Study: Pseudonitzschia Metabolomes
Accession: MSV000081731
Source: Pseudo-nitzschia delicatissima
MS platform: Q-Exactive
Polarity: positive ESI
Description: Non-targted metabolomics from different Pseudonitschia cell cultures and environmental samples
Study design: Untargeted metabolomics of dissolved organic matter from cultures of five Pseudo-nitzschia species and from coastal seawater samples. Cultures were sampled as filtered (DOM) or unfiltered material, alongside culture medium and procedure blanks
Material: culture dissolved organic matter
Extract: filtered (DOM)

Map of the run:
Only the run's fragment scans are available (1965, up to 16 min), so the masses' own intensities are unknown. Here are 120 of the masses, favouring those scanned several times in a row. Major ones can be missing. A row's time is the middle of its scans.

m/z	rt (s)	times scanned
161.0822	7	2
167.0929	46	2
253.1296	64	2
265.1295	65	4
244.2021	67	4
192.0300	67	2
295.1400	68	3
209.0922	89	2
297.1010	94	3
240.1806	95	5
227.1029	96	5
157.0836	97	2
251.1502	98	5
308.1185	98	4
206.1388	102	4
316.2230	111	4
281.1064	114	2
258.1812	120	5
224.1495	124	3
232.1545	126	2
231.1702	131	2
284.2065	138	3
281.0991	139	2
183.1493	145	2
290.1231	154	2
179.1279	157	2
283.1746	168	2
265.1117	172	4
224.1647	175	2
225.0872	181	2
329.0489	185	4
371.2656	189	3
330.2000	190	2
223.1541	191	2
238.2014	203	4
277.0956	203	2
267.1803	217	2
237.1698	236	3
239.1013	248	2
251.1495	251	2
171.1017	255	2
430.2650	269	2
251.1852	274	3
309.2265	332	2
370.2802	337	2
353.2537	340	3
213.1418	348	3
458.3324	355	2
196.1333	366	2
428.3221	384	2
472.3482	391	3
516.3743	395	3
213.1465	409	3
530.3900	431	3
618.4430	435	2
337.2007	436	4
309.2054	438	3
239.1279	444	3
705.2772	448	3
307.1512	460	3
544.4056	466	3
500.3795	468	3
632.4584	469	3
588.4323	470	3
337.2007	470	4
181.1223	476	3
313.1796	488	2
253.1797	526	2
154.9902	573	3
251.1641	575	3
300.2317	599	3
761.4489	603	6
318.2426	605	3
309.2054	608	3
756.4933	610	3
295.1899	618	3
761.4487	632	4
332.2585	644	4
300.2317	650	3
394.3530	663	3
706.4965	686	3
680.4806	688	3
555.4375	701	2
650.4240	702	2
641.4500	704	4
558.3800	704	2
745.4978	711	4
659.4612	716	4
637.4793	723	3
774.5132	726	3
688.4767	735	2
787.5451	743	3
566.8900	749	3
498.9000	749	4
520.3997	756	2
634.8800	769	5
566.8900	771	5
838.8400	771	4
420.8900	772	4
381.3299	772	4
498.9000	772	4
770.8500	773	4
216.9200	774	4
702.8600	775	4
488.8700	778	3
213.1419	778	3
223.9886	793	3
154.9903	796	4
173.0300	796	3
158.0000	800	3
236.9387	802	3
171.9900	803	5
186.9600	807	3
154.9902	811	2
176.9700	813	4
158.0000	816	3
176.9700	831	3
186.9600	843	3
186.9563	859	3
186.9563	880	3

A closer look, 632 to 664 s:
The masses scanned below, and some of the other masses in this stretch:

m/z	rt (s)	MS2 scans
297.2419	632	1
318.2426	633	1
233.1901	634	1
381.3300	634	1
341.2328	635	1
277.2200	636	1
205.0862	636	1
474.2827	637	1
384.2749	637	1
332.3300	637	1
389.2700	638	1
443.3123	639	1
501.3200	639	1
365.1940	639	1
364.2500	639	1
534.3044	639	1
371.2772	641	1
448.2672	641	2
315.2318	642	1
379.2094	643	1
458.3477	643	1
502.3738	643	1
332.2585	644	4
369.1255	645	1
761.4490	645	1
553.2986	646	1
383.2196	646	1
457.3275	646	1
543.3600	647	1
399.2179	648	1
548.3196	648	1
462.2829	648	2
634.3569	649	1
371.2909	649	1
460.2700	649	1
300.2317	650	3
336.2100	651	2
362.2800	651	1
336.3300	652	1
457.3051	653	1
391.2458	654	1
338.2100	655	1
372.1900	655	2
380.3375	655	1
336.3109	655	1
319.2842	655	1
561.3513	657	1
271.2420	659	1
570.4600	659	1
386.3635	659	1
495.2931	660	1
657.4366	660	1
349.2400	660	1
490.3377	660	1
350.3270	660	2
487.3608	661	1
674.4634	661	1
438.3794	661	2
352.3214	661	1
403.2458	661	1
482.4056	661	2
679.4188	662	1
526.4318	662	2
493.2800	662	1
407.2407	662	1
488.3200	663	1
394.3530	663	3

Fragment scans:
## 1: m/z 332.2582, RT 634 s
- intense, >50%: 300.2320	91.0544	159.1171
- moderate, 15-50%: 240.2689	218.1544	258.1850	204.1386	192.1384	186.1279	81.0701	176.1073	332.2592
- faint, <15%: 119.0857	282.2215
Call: C21H34NO2+; most likely C21H33NO2 as [M+H]+. No structure assigned.
Peak formulas, by exact mass: m/z 332.2592 C21H34NO2+ (precursor); m/z 300.2320 C20H30NO+ loss of CH4O; m/z 282.2215 C20H28N+; m/z 258.1850 C17H24NO+ loss of C4H10O; m/z 218.1544 C14H20NO+; m/z 204.1386 C13H18NO+; m/z 192.1384 C12H18NO+; m/z 186.1279 C13H16N+; m/z 176.1073 C11H14NO+; m/z 159.1171 C12H15+; m/z 119.0857 C9H11+; m/z 91.0544 C7H7+; m/z 81.0701 C6H9+

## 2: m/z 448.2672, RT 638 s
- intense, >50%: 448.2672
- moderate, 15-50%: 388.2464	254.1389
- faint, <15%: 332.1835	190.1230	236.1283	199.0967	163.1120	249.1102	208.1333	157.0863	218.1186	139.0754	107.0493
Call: Best ion formula, uncertain: C23H39NNaO6+. Another ion of the same compound would help confirm this.
Peak formulas, by exact mass: m/z 448.2672 C23H39NNaO6+ (precursor); m/z 388.2464 C21H35NNaO4+ loss of C2H4O2; m/z 332.1835 C17H27NNaO4+; m/z 254.1389 C13H20NO4+; m/z 249.1102 C12H18NaO4+; m/z 236.1283 C13H18NO3+; m/z 218.1186 C13H16NO2+; m/z 208.1333 C12H18NO2+; m/z 199.0967 C10H15O4+; m/z 190.1230 C12H16NO+; m/z 163.1120 C11H15O+; m/z 157.0863 C8H13O3+; m/z 139.0754 C8H11O2+; m/z 107.0493 C7H7O+

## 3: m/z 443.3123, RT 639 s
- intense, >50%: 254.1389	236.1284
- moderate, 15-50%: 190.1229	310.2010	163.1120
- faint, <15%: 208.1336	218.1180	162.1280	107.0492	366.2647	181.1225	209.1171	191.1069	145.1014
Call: By mass alone: 163.1120 C11H15O+, 162.1280 C11H16N+, 107.0492 C7H7O+. Ranked ion formulas (unconfirmed): C23H43N2O6+, score 0.47. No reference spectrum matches.

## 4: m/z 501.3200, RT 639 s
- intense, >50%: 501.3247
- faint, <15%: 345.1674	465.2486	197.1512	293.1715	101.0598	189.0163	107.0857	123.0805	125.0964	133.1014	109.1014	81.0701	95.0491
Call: By mass alone: 133.1014 C10H13+, 125.0964 C8H13O+, 123.0805 C8H11O+, 109.1014 C8H13+, 107.0857 C8H11+, 101.0598 C5H9O2+, 95.0491 C6H7O+, 81.0701 C6H9+. No confident formula. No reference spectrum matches.

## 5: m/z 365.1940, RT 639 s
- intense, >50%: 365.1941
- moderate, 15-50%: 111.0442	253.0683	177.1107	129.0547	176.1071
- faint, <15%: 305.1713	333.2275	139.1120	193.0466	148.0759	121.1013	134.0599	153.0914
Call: Best ion formula, uncertain: C18H30NaO6+. A better scan would help confirm this.
Peak formulas, by exact mass: m/z 365.1941 C18H30NaO6+ (precursor); m/z 253.0683 C10H14NaO6+; m/z 193.0466 C8H10NaO4+; m/z 153.0914 C9H13O2+; m/z 139.1120 C9H15O+; m/z 129.0547 C6H9O3+; m/z 121.1013 C9H13+; m/z 111.0442 C6H7O2+

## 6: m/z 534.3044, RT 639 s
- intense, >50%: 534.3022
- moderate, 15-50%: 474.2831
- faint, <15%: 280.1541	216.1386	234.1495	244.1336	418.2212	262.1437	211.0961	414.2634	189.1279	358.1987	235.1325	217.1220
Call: C27H45NNaO8+; most likely C27H45NO8 as [M+Na]+. No structure assigned.
Peak formulas, by exact mass: m/z 534.3022 C27H45NNaO8+ (precursor); m/z 474.2831 C25H41NNaO6+ loss of C2H4O2; m/z 418.2212 C21H33NNaO6+; m/z 358.1987 C19H29NNaO4+; m/z 280.1541 C15H22NO4+; m/z 262.1437 C15H20NO3+; m/z 244.1336 C15H18NO2+; m/z 235.1325 C14H19O3+; m/z 234.1495 C14H20NO2+; m/z 217.1220 C14H17O2+; m/z 216.1386 C14H18NO+; m/z 211.0961 C11H15O4+; m/z 189.1279 C13H17O+

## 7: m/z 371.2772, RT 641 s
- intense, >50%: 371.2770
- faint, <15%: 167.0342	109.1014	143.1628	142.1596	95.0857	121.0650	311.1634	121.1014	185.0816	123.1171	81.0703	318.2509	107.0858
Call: C19H40NaO5+; most likely C19H40O5 as [M+Na]+. No structure assigned. Likely class: Organooxygen compounds. Another ion of the same compound would help confirm this.
Peak formulas, by exact mass: m/z 371.2770 C19H40NaO5+ (precursor); m/z 123.1171 C9H15+; m/z 121.1014 C9H13+; m/z 121.0650 C8H9O+; m/z 109.1014 C8H13+; m/z 107.0858 C8H11+; m/z 95.0857 C7H11+; m/z 81.0703 C6H9+

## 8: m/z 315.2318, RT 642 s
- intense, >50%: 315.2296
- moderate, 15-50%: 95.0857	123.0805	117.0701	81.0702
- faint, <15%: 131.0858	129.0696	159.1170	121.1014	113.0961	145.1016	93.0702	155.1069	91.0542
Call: By mass alone: 159.1170 C12H15+, 155.1069 C9H15O2+, 145.1016 C11H13+, 131.0858 C10H11+, 129.0696 C10H9+, 123.0805 C8H11O+, 121.1014 C9H13+, 117.0701 C9H9+, 113.0961 C7H13O+, 95.0857 C7H11+, 93.0702 C7H9+, 91.0542 C7H7+, 81.0702 C6H9+. Possible markers: 91.0542 (benzyl or tropylium). No confident formula. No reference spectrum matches.

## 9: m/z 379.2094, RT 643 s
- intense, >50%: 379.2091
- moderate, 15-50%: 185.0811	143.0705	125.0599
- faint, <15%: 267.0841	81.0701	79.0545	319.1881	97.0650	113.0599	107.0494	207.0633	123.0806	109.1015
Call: C19H32NaO6+; most likely C19H32O6 as [M+Na]+. No structure assigned.
Peak formulas, by exact mass: m/z 379.2091 C19H32NaO6+ (precursor); m/z 319.1881 C17H28NaO4+ loss of C2H4O2; m/z 267.0841 C11H16NaO6+; m/z 207.0633 C9H12NaO4+; m/z 185.0811 C9H13O4+; m/z 143.0705 C7H11O3+; m/z 125.0599 C7H9O2+; m/z 123.0806 C8H11O+; m/z 113.0599 C6H9O2+; m/z 109.1015 C8H13+; m/z 107.0494 C7H7O+; m/z 97.0650 C6H9O+; m/z 81.0701 C6H9+; m/z 79.0545 C6H7+

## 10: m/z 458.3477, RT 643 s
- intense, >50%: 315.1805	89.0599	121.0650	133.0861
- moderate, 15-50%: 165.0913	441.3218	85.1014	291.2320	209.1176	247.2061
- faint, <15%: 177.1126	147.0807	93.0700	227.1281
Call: C25H48NO6+; most likely C25H44O6 as [M+NH4]+. No structure assigned. Likely class: Benzene and substituted derivatives.
Chance of each structure for C25H44O6 [M+NH4]+: CCCCCCC(C)(C)c1ccc(OCCOCCOCCOCCOCCO)cc1 (28%); CCCCCCCCCc1ccc(OCCOCCOCCOCCOCCO)cc1 (14%); something else (58%)
Peak formulas, by exact mass: m/z 441.3218 C25H45O6+ loss of NH3; m/z 315.1805 C16H27O6+; m/z 247.2061 C17H27O+; m/z 227.1281 C12H19O4+; m/z 209.1176 C12H17O3+; m/z 165.0913 C10H13O2+; m/z 147.0807 C10H11O+; m/z 121.0650 C8H9O+; m/z 93.0700 C7H9+; m/z 85.1014 C6H13+

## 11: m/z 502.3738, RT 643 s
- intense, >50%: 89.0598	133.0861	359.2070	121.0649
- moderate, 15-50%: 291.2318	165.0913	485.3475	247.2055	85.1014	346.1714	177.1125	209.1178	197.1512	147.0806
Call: C27H52NO7+; most likely C27H48O7 as [M+NH4]+. No structure assigned. Likely class: Benzene and substituted derivatives.
Chance of each structure for C27H48O7 [M+NH4]+: CCCCCCC(C)(C)c1ccc(OCCOCCOCCOCCOCCOCCO)cc1 (21%); CCCCCCCCCc1ccc(OCCOCCOCCOCCOCCOCCO)cc1 (14%); something else (65%)
Peak formulas, by exact mass: m/z 485.3475 C27H49O7+ loss of NH3; m/z 359.2070 C18H31O7+; m/z 247.2055 C17H27O+; m/z 209.1178 C12H17O3+; m/z 165.0913 C10H13O2+; m/z 147.0806 C10H11O+; m/z 121.0649 C8H9O+; m/z 85.1014 C6H13+

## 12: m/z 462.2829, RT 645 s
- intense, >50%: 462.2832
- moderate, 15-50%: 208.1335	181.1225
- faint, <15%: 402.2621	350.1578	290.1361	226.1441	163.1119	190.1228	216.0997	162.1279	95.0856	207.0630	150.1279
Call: Best ion formula, uncertain: C24H41NNaO6+.
Peak formulas, by exact mass: m/z 462.2832 C24H41NNaO6+ (precursor); m/z 402.2621 C22H37NNaO4+ loss of C2H4O2; m/z 350.1578 C16H25NNaO6+; m/z 290.1361 C14H21NNaO4+; m/z 226.1441 C12H20NO3+; m/z 216.0997 C11H15NNaO2+; m/z 208.1335 C12H18NO2+; m/z 207.0630 C9H12NaO4+; m/z 190.1228 C12H16NO+; m/z 181.1225 C11H17O2+; m/z 163.1119 C11H15O+; m/z 162.1279 C11H16N+; m/z 150.1279 C10H16N+; m/z 95.0856 C7H11+

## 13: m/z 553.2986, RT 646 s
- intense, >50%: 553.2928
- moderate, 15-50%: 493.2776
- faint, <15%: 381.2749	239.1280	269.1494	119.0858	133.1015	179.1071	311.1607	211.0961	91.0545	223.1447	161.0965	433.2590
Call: Mass differences fit C2H4O2 to 493.2776. By mass alone: 133.1015 C10H13+, 119.0858 C9H11+, 91.0545 C7H7+. Possible markers: 91.0545 (benzyl or tropylium). No confident formula. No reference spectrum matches.

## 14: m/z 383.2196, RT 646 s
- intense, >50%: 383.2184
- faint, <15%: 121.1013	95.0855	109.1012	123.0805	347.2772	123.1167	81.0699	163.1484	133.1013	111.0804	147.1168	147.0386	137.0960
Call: C22H32NaO4+; most likely C22H32O4 as [M+Na]+. No structure assigned.
Peak formulas, by exact mass: m/z 383.2184 C22H32NaO4+ (precursor); m/z 163.1484 C12H19+; m/z 147.1168 C11H15+; m/z 137.0960 C9H13O+; m/z 133.1013 C10H13+; m/z 123.1167 C9H15+; m/z 123.0805 C8H11O+; m/z 121.1013 C9H13+; m/z 111.0804 C7H11O+; m/z 109.1012 C8H13+; m/z 95.0855 C7H11+; m/z 81.0699 C6H9+

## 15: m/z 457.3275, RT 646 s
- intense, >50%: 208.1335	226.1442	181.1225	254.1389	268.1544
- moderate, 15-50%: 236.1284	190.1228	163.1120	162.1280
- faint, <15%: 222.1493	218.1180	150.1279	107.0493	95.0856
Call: Best ion formula, uncertain: C24H45N2O6+.
Peak formulas, by exact mass: m/z 268.1544 C14H22NO4+; m/z 254.1389 C13H20NO4+; m/z 236.1284 C13H18NO3+; m/z 226.1442 C12H20NO3+; m/z 222.1493 C13H20NO2+; m/z 218.1180 C13H16NO2+; m/z 208.1335 C12H18NO2+; m/z 190.1228 C12H16NO+; m/z 181.1225 C11H17O2+; m/z 163.1120 C11H15O+; m/z 162.1280 C11H16N+; m/z 150.1279 C10H16N+; m/z 107.0493 C7H7O+; m/z 95.0856 C7H11+

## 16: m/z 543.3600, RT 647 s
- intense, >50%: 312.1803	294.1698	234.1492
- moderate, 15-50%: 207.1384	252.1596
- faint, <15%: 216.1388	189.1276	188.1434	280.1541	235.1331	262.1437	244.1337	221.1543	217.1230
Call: No confident formula. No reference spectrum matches.

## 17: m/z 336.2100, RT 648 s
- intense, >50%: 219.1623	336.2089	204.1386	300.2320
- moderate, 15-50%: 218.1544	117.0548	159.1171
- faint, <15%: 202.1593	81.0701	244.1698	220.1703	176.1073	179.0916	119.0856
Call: By mass alone: 159.1171 C12H15+, 117.0548 C5H9O3+, 81.0701 C6H9+. Ranked ion formulas (unconfirmed): C20H31ClNO+, score 0.08. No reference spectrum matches.

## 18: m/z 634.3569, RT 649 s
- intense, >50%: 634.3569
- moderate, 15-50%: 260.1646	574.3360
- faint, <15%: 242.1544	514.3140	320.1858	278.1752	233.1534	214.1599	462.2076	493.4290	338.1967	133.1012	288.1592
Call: Best ion formula, uncertain: C32H53NNaO10+.
Peak formulas, by exact mass: m/z 634.3569 C32H53NNaO10+ (precursor); m/z 574.3360 C30H49NNaO8+ loss of C2H4O2; m/z 514.3140 C28H45NNaO6+; m/z 338.1967 C18H28NO5+; m/z 320.1858 C18H26NO4+; m/z 288.1592 C17H22NO3+; m/z 278.1752 C16H24NO3+; m/z 260.1646 C16H22NO2+; m/z 242.1544 C16H20NO+; m/z 233.1534 C15H21O2+; m/z 214.1599 C15H20N+; m/z 133.1012 C10H13+

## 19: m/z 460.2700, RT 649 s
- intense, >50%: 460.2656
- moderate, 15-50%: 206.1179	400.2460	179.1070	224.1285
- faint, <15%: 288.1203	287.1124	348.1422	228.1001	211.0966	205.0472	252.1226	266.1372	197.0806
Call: No confident formula. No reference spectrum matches.

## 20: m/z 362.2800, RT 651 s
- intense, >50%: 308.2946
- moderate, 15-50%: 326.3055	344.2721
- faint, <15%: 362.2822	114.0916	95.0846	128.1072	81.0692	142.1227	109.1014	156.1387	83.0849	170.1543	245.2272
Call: By mass alone: 128.1072 C7H14NO+, 114.0916 C6H12NO+. No confident formula. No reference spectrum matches.

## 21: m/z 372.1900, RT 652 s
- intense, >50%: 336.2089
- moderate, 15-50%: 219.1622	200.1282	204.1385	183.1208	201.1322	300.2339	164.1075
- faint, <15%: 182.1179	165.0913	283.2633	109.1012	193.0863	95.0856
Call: By mass alone: 165.0913 C10H13O2+, 164.1075 C10H14NO+, 109.1012 C8H13+, 95.0856 C7H11+. No confident formula. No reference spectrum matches.

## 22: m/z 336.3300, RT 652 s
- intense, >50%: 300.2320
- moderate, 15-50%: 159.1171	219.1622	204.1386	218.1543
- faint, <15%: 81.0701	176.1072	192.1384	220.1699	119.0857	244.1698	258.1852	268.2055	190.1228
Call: By mass alone: 119.0857 C9H11+, 81.0701 C6H9+. No confident formula. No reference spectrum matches.

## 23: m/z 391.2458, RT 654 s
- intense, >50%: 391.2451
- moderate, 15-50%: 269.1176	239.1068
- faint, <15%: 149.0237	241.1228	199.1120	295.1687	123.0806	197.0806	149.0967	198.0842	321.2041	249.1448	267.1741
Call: Best ion formula, uncertain: C21H36NaO5+.

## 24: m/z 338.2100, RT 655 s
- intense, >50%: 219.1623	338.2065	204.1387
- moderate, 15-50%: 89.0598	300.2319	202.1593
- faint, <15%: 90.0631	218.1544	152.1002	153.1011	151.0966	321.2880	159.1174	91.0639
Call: By mass alone: 159.1174 C12H15+, 151.0966 C6H15O4+, 89.0598 C4H9O2+. Possible markers: 89.0598 (polyethylene glycol unit). No confident formula. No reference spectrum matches.

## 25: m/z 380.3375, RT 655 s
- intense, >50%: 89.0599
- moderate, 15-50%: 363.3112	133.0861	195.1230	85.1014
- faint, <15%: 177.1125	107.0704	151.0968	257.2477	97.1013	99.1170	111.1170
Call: [M+NH4]+ of C20H42O5; probably 3,6,9,12-Tetraoxatetracosan-1-ol, CCCCCCCCCCCCOCCOCCOCCOCCO or a near isomer. Likely class: Organooxygen compounds.
Peak formulas, by exact mass: m/z 363.3112 C20H43O5+ loss of NH3; m/z 195.1230 C8H19O5+; m/z 151.0968 C6H15O4+; m/z 107.0704 C4H11O3+; m/z 85.1014 C6H13+

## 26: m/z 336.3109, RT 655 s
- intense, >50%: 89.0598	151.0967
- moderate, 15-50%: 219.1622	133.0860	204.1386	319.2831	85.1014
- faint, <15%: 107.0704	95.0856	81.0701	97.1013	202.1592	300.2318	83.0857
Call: Tentatively Triethylene Glycol Monododecyl Ether, CCCCCCCCCCCCOCCOCCOCCO or a related isomer (C18H38O4, [M+NH4]+). Likely class: Organooxygen compounds.
Peak formulas, by exact mass: m/z 151.0967 C6H15O4+; m/z 107.0704 C4H11O3+; m/z 97.1013 C7H13+; m/z 95.0856 C7H11+; m/z 85.1014 C6H13+; m/z 83.0857 C6H11+; m/z 81.0701 C6H9+

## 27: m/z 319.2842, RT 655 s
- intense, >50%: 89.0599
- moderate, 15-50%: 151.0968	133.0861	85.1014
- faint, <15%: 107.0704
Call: Elutes with scan 26, and the two masses fit one molecule, C18H38O4, as [M+NH4]+ there and [M+H]+ here. Formula C18H38O4, ion [M+H]+. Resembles Triethylene Glycol Monododecyl Ether (C(COCCOCCCCCCCCCCCC)OCCO) but not peak for peak; possibly an isomer. Chain isomers are possible.
Peak formulas, by exact mass: m/z 151.0968 C6H15O4+; m/z 107.0704 C4H11O3+; m/z 85.1014 C6H13+

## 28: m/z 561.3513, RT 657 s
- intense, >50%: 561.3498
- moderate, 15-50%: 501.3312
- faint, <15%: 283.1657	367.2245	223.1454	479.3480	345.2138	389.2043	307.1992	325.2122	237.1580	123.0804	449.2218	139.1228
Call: Best ion formula, uncertain: C29H50N2NaO7+. Another ion of the same compound would help confirm this.
Peak formulas, by exact mass: m/z 561.3498 C29H50N2NaO7+ (precursor); m/z 501.3312 C27H46N2NaO5+ loss of C2H4O2; m/z 479.3480 C27H47N2O5+ loss of C2H3NaO2; m/z 389.2043 C19H30N2NaO5+; m/z 325.2122 C17H29N2O4+; m/z 307.1992 C15H28N2NaO3+; m/z 283.1657 C14H23N2O4+; m/z 237.1580 C11H22N2NaO2+; m/z 139.1228 C8H15N2+; m/z 123.0804 C8H11O+

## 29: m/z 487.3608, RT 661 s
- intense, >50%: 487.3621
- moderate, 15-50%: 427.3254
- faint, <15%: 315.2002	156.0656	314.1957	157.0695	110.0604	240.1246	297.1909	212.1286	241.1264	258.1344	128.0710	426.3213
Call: The ion is C25H52NaO7+. Another ion of the same compound would help confirm this.

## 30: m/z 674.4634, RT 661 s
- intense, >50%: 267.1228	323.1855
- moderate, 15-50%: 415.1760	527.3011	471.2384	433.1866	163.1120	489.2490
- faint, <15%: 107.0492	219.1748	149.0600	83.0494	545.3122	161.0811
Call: Likely CC(C)(C)c1cc(CCC(=O)OCC(CO)(CO)COC(=O)CCc2cc(C(C)(C)C)c(O)c(C(C)(C)C)c2)cc(C(C)(C)C)c1O (C39H60O8, [M+NH4]+). Likely class: Benzene and substituted derivatives.
Chance of each structure for C39H60O8 [M+NH4]+: CC(C)(C)c1cc(CCC(=O)OCC(CO)(CO)COC(=O)CCc2cc(C(C)(C)C)c(O)c(C(C)(C)C)c2)cc(C(C)(C)C)c1O (77%); something else (23%)
Peak formulas, by exact mass: m/z 545.3122 C31H45O8+; m/z 489.2490 C27H37O8+; m/z 433.1866 C23H29O8+; m/z 323.1855 C18H27O5+; m/z 267.1228 C14H19O5+; m/z 219.1748 C15H23O+ (piece *Cc1cc(C(C)(C)C)c(O)c(C(C)(C)C)c1); m/z 163.1120 C11H15O+; m/z 161.0811 C7H13O4+; m/z 149.0600 C9H9O2+; m/z 107.0492 C7H7O+ hydroxybenzyl; m/z 83.0494 C5H7O+

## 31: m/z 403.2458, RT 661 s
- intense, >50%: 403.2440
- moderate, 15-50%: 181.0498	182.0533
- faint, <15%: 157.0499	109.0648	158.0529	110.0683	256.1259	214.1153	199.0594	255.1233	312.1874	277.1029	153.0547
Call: Best ion formula, uncertain: C22H36NaO5+. A better scan would help confirm this.
Peak formulas, by exact mass: m/z 403.2440 C22H36NaO5+ (precursor); m/z 255.1233 C13H19O5+; m/z 199.0594 C9H11O5+; m/z 181.0498 C9H9O4+; m/z 157.0499 C7H9O4+; m/z 153.0547 C8H9O3+; m/z 109.0648 C7H9O+

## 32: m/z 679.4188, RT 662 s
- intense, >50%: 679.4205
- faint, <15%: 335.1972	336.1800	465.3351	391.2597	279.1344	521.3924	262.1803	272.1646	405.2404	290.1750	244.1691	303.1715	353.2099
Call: Elutes with scan 30, and the two masses fit one molecule, C39H60O8, as [M+NH4]+ there and [M+Na]+ here. Likely CC(C)(C)c1cc(CCC(=O)OCC(CO)(CO)COC(=O)CCc2cc(C(C)(C)C)c(O)c(C(C)(C)C)c2)cc(C(C)(C)C)c1O (C39H60O8, [M+Na]+). Likely class: Benzene and substituted derivatives. Another ion of the same compound would help confirm this.
Peak formulas, by exact mass: m/z 679.4205 C39H60NaO8+ (precursor); m/z 405.2404 C25H34NaO3+; m/z 391.2597 C25H36NaO2+; m/z 353.2099 C21H30NaO3+; m/z 335.1972 C21H28NaO2+; m/z 303.1715 C20H24NaO+

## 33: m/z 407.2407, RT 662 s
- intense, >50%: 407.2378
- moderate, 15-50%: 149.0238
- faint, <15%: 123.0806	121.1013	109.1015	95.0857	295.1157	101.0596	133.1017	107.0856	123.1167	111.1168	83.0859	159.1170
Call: By mass alone: 159.1170 C12H15+, 133.1017 C10H13+, 123.1167 C9H15+, 123.0806 C8H11O+, 121.1013 C9H13+, 111.1168 C8H15+, 109.1015 C8H13+, 107.0856 C8H11+, 101.0596 C5H9O2+, 95.0857 C7H11+, 83.0859 C6H11+. Ranked ion formulas (unconfirmed): C21H36NaO6+, score 0.13. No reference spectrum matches.

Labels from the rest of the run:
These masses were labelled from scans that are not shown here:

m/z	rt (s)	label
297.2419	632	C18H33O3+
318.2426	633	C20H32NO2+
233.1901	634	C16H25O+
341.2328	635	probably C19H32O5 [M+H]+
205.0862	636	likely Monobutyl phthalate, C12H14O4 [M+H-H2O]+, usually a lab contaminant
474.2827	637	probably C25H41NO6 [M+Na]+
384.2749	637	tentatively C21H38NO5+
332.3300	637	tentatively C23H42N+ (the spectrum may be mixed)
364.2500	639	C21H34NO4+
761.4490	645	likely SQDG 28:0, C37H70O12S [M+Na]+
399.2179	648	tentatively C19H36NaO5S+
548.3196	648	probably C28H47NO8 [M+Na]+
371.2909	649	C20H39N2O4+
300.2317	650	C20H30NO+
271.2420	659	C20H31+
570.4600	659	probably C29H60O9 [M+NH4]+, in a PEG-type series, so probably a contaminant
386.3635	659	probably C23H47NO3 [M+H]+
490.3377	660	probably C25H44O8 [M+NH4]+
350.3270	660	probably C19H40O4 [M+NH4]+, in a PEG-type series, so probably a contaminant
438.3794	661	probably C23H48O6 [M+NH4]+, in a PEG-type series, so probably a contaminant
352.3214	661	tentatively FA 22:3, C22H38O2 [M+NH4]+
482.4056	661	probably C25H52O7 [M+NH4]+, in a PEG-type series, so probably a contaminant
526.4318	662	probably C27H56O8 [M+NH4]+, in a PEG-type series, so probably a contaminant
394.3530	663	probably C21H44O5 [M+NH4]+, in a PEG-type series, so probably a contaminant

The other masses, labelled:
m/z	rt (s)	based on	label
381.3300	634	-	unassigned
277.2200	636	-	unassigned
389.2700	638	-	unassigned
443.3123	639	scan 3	unassigned
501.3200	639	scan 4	unassigned
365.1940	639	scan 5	tentatively C18H30NaO6+
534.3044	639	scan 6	probably C27H45NO8 [M+Na]+
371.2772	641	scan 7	probably C19H40O5 [M+Na]+
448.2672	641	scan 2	tentatively C23H39NNaO6+
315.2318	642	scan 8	unassigned
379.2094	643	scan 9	probably C19H32O6 [M+Na]+
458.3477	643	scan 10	probably C25H44O6 [M+NH4]+
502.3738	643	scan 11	probably C27H48O7 [M+NH4]+
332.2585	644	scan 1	probably C21H33NO2 [M+H]+
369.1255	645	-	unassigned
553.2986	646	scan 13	unassigned
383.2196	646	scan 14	probably C22H32O4 [M+Na]+
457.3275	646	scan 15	tentatively C24H45N2O6+
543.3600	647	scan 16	unassigned
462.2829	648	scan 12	tentatively C24H41NNaO6+
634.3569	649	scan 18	tentatively C32H53NNaO10+
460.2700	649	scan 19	unassigned
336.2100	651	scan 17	unassigned
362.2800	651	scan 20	unassigned
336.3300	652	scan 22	unassigned
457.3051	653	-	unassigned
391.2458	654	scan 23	tentatively C21H36NaO5+
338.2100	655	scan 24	unassigned
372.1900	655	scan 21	unassigned
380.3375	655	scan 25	likely 3,6,9,12-Tetraoxatetracosan-1-ol or an isomer, C20H42O5 [M+NH4]+, usually a lab contaminant
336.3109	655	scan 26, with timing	probably [M+NH4]+ of the molecule that gives 319.2842 (tentatively Triethylene Glycol Monododecyl Ether or an isomer), usually a lab contaminant
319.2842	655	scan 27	tentatively Triethylene Glycol Monododecyl Ether or an isomer, C18H38O4 [M+H]+, usually a lab contaminant
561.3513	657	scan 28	tentatively C29H50N2NaO7+
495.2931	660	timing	probably [M+Na]+ of the molecule that gives 490.3377 (C25H44O8)
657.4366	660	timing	probably [M+H]+ of the molecule that gives 674.4634 (C39H60O8), usually a lab contaminant
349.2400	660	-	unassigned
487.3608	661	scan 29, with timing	probably [M+Na]+ of the molecule that gives 482.4056 (C25H52O7), in a PEG-type series, so probably a contaminant
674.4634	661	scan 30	likely CC(C)(C)c1cc(CCC(=O)OCC(CO)(CO)COC(=O)CCc2cc(C(C)(C)C)c(O)c(C(C)(C)C)c2)cc(C(C)(C)C)c1O, C39H60O8 [M+NH4]+, usually a lab contaminant
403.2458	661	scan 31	tentatively C22H36NaO5+
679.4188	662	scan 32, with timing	probably [M+Na]+ of the molecule that gives 674.4634 (C39H60O8), usually a lab contaminant
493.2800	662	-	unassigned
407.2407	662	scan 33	unassigned
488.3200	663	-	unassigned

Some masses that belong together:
- At 655 s, 2 masses probably come from one molecule, tentatively Triethylene Glycol Monododecyl Ether or an isomer (C18H38O4), usually a lab contaminant: 319.2842 [M+H]+ and 336.3109 [M+NH4]+.
- At 660 s, 2 masses probably come from one molecule, C25H44O8: 490.3377 [M+NH4]+ and 495.2931 [M+Na]+.
- At 661 s, 3 masses probably come from one molecule, likely CC(C)(C)c1cc(CCC(=O)OCC(CO)(CO)COC(=O)CCc2cc(C(C)(C)C)c(O)c(C(C)(C)C)c2)cc(C(C)(C)C)c1O (C39H60O8), usually a lab contaminant: 674.4634 [M+NH4]+, 657.4366 [M+H]+ and 679.4188 [M+Na]+.
- At 661 s, 2 masses probably come from one molecule, C25H52O7, in a PEG-type series, so probably a contaminant: 482.4056 [M+NH4]+ and 487.3608 [M+Na]+.